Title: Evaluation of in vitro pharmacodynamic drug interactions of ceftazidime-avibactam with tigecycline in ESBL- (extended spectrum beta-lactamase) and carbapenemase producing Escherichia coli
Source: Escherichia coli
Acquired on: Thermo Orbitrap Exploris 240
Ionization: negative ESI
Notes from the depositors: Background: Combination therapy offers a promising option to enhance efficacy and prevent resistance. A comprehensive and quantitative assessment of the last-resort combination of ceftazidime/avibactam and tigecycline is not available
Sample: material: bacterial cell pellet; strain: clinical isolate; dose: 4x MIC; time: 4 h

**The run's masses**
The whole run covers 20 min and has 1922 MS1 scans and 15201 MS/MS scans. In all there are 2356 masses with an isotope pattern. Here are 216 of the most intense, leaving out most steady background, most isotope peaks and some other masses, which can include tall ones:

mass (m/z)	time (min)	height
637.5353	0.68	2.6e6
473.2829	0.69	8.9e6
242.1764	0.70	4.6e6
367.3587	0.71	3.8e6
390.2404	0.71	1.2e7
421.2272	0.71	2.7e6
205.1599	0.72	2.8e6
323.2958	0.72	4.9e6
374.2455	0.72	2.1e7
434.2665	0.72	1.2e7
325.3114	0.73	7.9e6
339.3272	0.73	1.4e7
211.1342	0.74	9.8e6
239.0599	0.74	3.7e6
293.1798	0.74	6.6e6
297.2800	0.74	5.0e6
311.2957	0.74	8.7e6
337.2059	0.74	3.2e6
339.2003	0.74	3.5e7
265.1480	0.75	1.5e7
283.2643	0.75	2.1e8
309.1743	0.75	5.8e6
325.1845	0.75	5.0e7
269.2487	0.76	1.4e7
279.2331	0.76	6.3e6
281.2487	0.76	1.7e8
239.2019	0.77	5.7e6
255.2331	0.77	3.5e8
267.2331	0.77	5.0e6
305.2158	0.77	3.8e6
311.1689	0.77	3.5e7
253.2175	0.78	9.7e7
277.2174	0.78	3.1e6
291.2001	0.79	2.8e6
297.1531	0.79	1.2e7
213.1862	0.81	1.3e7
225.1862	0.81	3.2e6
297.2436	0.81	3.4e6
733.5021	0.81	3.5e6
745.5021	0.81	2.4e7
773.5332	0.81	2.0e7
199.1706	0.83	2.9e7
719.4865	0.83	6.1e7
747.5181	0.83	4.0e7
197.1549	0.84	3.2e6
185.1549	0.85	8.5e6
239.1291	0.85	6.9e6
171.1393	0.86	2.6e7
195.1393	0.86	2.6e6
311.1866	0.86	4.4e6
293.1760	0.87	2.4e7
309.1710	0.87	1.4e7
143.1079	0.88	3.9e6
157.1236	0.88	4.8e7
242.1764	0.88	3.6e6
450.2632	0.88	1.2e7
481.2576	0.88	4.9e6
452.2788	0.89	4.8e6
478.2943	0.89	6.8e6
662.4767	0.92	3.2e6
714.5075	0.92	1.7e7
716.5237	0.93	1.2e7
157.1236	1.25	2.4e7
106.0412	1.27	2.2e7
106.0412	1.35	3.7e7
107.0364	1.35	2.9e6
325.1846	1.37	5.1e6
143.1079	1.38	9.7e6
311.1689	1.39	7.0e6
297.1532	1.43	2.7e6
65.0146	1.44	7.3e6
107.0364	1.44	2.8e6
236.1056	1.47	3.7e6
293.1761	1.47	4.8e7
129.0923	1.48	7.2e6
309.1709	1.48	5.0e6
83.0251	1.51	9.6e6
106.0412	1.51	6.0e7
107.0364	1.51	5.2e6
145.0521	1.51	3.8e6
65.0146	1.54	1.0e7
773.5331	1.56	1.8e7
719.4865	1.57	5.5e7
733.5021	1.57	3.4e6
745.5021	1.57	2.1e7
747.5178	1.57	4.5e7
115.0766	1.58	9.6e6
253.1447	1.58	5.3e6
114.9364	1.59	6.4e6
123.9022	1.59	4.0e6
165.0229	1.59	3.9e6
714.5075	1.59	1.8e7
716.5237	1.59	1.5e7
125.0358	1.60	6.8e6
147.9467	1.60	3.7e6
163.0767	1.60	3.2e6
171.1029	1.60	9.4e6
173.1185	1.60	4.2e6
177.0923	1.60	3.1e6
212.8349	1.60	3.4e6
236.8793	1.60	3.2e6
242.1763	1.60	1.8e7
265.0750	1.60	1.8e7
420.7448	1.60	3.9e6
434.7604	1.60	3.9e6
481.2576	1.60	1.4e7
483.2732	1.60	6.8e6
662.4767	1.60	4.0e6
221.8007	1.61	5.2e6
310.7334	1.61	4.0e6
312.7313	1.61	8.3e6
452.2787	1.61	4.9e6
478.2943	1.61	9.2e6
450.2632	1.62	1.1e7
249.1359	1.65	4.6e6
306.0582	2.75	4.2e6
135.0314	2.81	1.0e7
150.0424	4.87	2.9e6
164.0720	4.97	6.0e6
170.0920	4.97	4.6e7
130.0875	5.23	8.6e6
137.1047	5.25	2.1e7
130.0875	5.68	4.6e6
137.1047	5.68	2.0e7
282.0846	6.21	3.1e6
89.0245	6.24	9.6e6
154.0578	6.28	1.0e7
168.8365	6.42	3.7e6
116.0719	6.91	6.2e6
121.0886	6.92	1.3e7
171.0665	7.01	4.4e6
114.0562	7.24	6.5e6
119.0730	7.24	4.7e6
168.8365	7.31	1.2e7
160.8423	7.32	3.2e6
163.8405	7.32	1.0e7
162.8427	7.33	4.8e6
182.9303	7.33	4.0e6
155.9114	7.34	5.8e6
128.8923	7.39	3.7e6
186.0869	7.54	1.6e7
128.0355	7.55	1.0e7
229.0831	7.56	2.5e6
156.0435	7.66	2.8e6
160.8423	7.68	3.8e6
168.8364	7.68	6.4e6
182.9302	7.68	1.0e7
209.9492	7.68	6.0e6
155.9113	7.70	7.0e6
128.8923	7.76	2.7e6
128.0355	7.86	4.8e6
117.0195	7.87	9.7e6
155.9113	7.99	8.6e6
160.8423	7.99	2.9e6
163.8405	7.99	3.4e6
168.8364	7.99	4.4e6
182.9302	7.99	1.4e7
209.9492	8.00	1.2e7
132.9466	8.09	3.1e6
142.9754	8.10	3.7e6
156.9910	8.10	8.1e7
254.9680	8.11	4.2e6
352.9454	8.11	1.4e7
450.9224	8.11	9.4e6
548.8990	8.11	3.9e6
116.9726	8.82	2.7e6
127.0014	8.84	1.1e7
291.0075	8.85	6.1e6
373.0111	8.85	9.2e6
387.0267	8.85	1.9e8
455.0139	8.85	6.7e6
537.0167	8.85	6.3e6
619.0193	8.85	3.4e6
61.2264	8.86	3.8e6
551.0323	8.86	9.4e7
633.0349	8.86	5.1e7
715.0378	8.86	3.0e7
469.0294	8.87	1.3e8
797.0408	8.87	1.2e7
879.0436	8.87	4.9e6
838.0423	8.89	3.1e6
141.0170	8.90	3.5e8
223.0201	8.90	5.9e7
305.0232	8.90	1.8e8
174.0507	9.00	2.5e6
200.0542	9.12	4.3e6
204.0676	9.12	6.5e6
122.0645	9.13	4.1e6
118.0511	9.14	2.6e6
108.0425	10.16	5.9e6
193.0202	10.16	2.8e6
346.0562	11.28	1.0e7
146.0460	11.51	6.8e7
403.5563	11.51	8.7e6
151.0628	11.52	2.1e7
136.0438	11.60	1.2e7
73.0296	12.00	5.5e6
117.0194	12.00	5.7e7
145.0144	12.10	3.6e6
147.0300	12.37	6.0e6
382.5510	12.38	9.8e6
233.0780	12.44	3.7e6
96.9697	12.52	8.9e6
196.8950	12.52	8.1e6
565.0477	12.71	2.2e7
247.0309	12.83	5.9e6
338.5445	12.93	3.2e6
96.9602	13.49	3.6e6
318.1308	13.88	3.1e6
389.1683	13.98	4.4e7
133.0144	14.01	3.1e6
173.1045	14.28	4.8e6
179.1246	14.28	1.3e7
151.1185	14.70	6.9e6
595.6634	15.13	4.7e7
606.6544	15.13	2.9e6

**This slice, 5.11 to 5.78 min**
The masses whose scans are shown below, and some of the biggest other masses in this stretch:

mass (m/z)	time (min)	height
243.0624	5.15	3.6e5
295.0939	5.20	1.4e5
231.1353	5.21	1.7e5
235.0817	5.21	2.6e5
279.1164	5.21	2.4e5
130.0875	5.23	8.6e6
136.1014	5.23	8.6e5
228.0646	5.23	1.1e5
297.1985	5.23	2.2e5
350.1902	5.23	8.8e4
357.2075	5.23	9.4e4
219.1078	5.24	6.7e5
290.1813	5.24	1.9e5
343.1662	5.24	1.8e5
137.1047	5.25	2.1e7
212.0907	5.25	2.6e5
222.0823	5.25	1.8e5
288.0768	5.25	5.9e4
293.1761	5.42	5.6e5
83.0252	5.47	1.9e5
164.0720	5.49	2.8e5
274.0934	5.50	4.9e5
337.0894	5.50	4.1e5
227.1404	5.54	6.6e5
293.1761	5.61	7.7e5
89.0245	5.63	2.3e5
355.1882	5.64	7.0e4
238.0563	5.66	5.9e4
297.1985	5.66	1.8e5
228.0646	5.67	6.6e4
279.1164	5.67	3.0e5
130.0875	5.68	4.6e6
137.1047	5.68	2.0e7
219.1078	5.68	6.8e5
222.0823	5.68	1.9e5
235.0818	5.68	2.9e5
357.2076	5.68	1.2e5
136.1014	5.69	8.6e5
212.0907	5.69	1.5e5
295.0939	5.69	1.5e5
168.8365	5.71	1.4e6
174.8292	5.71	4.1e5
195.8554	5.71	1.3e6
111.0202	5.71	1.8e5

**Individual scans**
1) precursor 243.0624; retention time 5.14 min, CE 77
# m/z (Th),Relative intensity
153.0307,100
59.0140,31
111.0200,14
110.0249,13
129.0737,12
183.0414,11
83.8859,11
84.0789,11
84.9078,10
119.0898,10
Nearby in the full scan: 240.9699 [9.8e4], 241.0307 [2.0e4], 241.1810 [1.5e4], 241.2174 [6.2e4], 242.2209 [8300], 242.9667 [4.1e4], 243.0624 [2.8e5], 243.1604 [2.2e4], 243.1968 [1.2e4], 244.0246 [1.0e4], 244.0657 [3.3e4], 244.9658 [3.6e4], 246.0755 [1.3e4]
Composition C9H11N2O6-; not identified further. Confidence 1.00.
Peak formulas, by exact mass:
183.0414 = C7H7N2O4- loss of C2H4O2
153.0307 = C6H5N2O3- loss of C3H6O3
111.0200 = C4H3N2O2-
110.0249 = C5H4NO2-
59.0140 = C2H3O2-

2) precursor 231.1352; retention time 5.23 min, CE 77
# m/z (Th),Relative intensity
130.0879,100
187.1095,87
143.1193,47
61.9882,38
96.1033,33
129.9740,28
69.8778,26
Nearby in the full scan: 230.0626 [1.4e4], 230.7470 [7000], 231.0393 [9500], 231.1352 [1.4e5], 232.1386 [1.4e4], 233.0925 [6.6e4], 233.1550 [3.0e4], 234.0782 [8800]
Composition C10H19N2O4-; not identified further. Confidence 1.00. Class: Carboxylic acids and derivatives.
Peak formulas, by exact mass:
187.1095 = C8H15N2O3- loss of C2H4O
143.1193 = C7H15N2O- loss of C3H4O3
130.0879 = C6H12NO2-

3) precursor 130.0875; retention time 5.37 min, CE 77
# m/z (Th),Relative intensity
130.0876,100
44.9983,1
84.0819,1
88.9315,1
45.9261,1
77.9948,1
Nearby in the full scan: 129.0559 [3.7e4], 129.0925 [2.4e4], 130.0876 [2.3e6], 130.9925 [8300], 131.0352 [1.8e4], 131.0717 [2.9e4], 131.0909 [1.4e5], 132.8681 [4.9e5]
Composition C6H12NO2-; not identified further. Confidence 1.00. Class: Carboxylic acids and derivatives.
Peak formulas, by exact mass:
130.0876 = precursor
84.0819 = C5H10N- loss of CH2O2
44.9983 = CHO2- loss of C5H11N

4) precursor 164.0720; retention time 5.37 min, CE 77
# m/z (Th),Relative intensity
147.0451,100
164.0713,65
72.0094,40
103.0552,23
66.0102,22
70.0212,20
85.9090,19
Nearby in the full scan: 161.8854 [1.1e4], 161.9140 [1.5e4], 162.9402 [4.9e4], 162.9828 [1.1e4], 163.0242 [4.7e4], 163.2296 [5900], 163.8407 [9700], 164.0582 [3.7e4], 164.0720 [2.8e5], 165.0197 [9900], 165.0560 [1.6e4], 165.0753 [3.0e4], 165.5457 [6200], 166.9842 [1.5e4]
[M-H]- of C9H11NO2: Phenylalanine, NC(Cc1ccccc1)C(=O)O. Confidence 0.93. Class: Carboxylic acids and derivatives.
Peak formulas, by exact mass:
164.0713 = precursor
147.0451 = C9H7O2- loss of NH3
103.0552 = C8H7- loss of CH3NO2
72.0094 = C2H2NO2- loss of C7H8
66.0102 = C4H2O-•
Structure candidates for C9H11NO2 [M-H]-, most likely first:
0.93 Phenylalanine, NC(Cc1ccccc1)C(=O)O
0.07 something else

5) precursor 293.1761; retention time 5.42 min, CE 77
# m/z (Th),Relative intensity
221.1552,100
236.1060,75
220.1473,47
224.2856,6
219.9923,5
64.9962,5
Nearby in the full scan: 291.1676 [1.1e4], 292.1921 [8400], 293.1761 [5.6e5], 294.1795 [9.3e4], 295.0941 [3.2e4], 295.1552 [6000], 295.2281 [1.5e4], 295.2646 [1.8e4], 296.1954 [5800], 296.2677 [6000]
C17H25O4- fits the precursor's mass; [M+CH3COO]- of C15H22O2. Structure not assigned.
Peak formulas, by exact mass:
236.1060 = C13H16O4-•
221.1552 = C14H21O2- loss of C3H4O2
220.1473 = C14H20O2-•

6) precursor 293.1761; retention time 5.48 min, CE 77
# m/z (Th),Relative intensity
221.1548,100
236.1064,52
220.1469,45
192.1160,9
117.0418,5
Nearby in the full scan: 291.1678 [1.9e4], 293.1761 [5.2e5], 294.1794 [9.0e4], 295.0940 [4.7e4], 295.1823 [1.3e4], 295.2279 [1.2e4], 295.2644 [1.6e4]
Formula only (level 4): ion C17H25O4-; adduct uncertain.
Peak formulas, by exact mass:
236.1064 = C13H16O4-•
221.1548 = C14H21O2- loss of C3H4O2
220.1469 = C14H20O2-•

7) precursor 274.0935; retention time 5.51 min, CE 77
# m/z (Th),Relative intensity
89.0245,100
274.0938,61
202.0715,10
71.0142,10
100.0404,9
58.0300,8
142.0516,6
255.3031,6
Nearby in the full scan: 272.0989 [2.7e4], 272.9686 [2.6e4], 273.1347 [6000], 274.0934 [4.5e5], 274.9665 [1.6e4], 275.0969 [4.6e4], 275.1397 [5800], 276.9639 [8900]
Likely formula C11H17NO7 ([M-H]-, ion C11H16NO7-). Confidence 0.97.
Peak formulas, by exact mass:
274.0938 = precursor
202.0715 = C8H12NO5- loss of C3H4O2
142.0516 = C6H8NO3-
100.0404 = C4H6NO2-
89.0245 = C3H5O3-
71.0142 = C3H3O2-
58.0300 = C2H4NO-
Structure candidates for C11H17NO7 [M-H]-, most likely first:
0.43 CC(O)=NC1C2OCC(O2)C(O)C1OC(C)C(=O)O
0.06 CC(=O)NC1C2COC(O2)C(O)C1OC(C)C(=O)O
0.51 something else

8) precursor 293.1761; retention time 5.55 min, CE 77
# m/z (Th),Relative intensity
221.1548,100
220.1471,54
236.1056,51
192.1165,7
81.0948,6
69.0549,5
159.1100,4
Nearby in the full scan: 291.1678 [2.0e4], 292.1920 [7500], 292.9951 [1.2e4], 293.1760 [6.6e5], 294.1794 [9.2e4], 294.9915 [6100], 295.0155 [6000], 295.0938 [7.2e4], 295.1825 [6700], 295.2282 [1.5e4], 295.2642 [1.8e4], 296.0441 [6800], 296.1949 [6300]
Formula only (level 4): ion C17H25O4-; adduct uncertain.
Peak formulas, by exact mass:
236.1056 = C13H16O4-•
221.1548 = C14H21O2- loss of C3H4O2
220.1471 = C14H20O2-•

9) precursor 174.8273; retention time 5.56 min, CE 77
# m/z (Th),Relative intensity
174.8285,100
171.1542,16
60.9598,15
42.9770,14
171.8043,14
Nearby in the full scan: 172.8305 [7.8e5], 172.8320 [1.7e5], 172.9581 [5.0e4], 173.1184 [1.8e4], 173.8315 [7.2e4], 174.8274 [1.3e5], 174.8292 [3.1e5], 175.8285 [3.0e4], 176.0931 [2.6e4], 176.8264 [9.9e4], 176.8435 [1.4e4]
Reads as inorganic or metal-containing ion. Confidence 0.65.

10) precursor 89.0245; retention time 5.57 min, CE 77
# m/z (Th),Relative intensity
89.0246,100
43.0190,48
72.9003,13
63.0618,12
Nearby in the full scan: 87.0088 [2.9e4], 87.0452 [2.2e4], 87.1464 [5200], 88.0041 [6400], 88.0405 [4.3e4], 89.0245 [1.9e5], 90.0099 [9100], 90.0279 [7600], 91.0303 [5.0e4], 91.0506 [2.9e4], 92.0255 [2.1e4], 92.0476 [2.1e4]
Composition C3H5O3-; not identified further. May be an in-source fragment. Confidence 1.00.
Peak formulas, by exact mass:
89.0246 = precursor
43.0190 = C2H3O- loss of CH2O2

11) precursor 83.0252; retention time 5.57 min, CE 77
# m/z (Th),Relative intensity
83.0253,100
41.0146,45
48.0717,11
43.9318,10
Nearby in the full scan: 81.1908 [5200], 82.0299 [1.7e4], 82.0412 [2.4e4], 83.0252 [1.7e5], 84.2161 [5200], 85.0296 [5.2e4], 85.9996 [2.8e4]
Composition C3H3N2O-; not identified further. Confidence 1.00.
Structure candidates for C3H4N2O [M-H]-, most likely first:
0.28 1,3-Dihydroimidazol-2-one, O=c1[nH]cc[nH]1
0.06 Cyanoacetamide, N#CCC(N)=O
0.05 4H-1,3-oxazol-5-imine, N=C1CN=CO1
0.61 something else

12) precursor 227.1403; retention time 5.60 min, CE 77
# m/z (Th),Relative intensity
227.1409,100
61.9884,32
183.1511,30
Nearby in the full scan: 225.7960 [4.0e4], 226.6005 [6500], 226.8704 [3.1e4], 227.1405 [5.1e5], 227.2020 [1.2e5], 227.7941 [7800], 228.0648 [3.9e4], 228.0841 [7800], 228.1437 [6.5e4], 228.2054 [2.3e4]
Composition C11H19N2O3-; not identified further. Confidence 0.93.
Peak formulas, by exact mass:
227.1409 = precursor
183.1511 = C10H19N2O- loss of CO2

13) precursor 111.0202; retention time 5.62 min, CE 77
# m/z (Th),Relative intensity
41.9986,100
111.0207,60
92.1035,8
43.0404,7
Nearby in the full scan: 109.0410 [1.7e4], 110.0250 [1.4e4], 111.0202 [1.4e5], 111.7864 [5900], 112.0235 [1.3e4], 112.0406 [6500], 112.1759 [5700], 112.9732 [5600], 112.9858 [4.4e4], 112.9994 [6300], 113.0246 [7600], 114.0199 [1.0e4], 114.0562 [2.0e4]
Composition C4H3N2O2-; not identified further. Confidence 1.00.
Peak formulas, by exact mass:
111.0207 = precursor
41.9986 = CNO- loss of C3H3NO

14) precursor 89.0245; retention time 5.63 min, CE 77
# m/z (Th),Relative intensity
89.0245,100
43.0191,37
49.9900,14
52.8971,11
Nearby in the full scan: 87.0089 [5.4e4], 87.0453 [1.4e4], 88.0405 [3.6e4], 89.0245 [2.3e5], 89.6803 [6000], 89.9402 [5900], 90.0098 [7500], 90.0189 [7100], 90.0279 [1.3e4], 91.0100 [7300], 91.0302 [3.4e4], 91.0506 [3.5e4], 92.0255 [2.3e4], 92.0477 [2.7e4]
Composition C3H5O3-; not identified further. May be an in-source fragment. Confidence 1.00.
Peak formulas, by exact mass:
89.0245 = precursor
43.0191 = C2H3O- loss of CH2O2

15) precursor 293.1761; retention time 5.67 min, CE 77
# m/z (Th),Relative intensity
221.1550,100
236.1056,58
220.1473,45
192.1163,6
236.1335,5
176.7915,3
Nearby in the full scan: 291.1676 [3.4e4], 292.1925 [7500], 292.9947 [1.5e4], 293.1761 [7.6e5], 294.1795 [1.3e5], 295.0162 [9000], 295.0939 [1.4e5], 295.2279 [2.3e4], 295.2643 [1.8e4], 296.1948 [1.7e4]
Ion C17H25O4-; neutral C15H22O2, RDBE 5; structure open.
Peak formulas, by exact mass:
236.1056 = C13H16O4-•
221.1550 = C14H21O2- loss of C3H4O2
220.1473 = C14H20O2-•

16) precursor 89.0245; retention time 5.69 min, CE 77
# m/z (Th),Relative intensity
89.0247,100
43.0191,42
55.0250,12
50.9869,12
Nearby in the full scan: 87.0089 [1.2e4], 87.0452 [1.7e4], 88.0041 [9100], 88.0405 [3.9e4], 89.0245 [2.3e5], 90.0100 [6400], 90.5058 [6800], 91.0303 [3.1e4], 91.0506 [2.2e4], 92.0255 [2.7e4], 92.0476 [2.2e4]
Composition C3H5O3-; not identified further. Confidence 1.00.
Peak formulas, by exact mass:
89.0247 = precursor
43.0191 = C2H3O- loss of CH2O2

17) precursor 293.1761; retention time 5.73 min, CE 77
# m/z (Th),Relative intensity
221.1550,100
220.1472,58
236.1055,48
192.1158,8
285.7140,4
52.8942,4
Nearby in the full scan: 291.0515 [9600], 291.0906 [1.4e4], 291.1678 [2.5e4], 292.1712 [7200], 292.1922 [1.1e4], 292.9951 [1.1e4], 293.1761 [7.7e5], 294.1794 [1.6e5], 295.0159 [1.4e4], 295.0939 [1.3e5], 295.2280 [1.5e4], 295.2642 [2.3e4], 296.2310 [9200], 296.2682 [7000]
Best formula C15H22O2 as [M+CH3COO]-; not identified further.
Peak formulas, by exact mass:
236.1055 = C13H16O4-•
221.1550 = C14H21O2- loss of C3H4O2
220.1472 = C14H20O2-•

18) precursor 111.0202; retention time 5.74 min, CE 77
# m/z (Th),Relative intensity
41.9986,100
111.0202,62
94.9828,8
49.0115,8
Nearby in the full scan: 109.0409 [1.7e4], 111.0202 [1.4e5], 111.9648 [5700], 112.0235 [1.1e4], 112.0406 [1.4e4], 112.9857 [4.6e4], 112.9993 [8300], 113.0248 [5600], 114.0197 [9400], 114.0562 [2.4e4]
Composition C4H3N2O2-; not identified further. Confidence 1.00.
Peak formulas, by exact mass:
111.0202 = precursor
41.9986 = CNO- loss of C3H3NO

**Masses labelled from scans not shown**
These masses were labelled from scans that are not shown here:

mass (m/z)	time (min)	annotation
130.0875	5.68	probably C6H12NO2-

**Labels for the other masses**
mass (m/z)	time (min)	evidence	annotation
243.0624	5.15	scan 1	C9H11N2O6-
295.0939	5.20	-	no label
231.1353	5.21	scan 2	C10H19N2O4-
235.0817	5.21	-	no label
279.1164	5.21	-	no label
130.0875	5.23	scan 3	C6H12NO2-
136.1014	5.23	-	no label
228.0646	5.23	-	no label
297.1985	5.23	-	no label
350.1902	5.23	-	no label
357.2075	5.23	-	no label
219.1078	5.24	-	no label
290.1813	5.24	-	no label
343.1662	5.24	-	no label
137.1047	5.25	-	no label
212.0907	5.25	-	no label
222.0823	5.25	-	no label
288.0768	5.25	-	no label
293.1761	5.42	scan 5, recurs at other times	probably C15H22O2 [M+CH3COO]- (perhaps background, or a peak's tail)
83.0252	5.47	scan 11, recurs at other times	C3H3N2O- (perhaps background, or a peak's tail)
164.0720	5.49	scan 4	Phenylalanine, C9H11NO2 [M-H]-
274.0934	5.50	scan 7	probably C11H17NO7 [M-H]-
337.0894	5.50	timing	probably [M+NO3]- of the molecule that gives 274.0934 (C11H17NO7)
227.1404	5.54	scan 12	C11H19N2O3-
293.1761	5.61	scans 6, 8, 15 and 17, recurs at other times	probably C15H22O2 [M+CH3COO]- (perhaps background, or a peak's tail)
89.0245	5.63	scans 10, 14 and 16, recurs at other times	C3H5O3- (perhaps background, or a peak's tail)
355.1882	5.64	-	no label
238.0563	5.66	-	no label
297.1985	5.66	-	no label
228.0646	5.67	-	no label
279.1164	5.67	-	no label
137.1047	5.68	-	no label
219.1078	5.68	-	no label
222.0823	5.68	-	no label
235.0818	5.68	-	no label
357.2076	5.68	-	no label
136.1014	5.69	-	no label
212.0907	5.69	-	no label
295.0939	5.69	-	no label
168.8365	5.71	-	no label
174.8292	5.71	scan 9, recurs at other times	probably an inorganic or metal-containing ion (perhaps background, or a peak's tail)
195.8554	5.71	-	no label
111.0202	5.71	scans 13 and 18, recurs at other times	C4H3N2O2- (perhaps background, or a peak's tail)

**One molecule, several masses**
- At 5.50 min, 2 masses probably come from one molecule, C11H17NO7: 274.0934 [M-H]- and 337.0894 [M+NO3]-.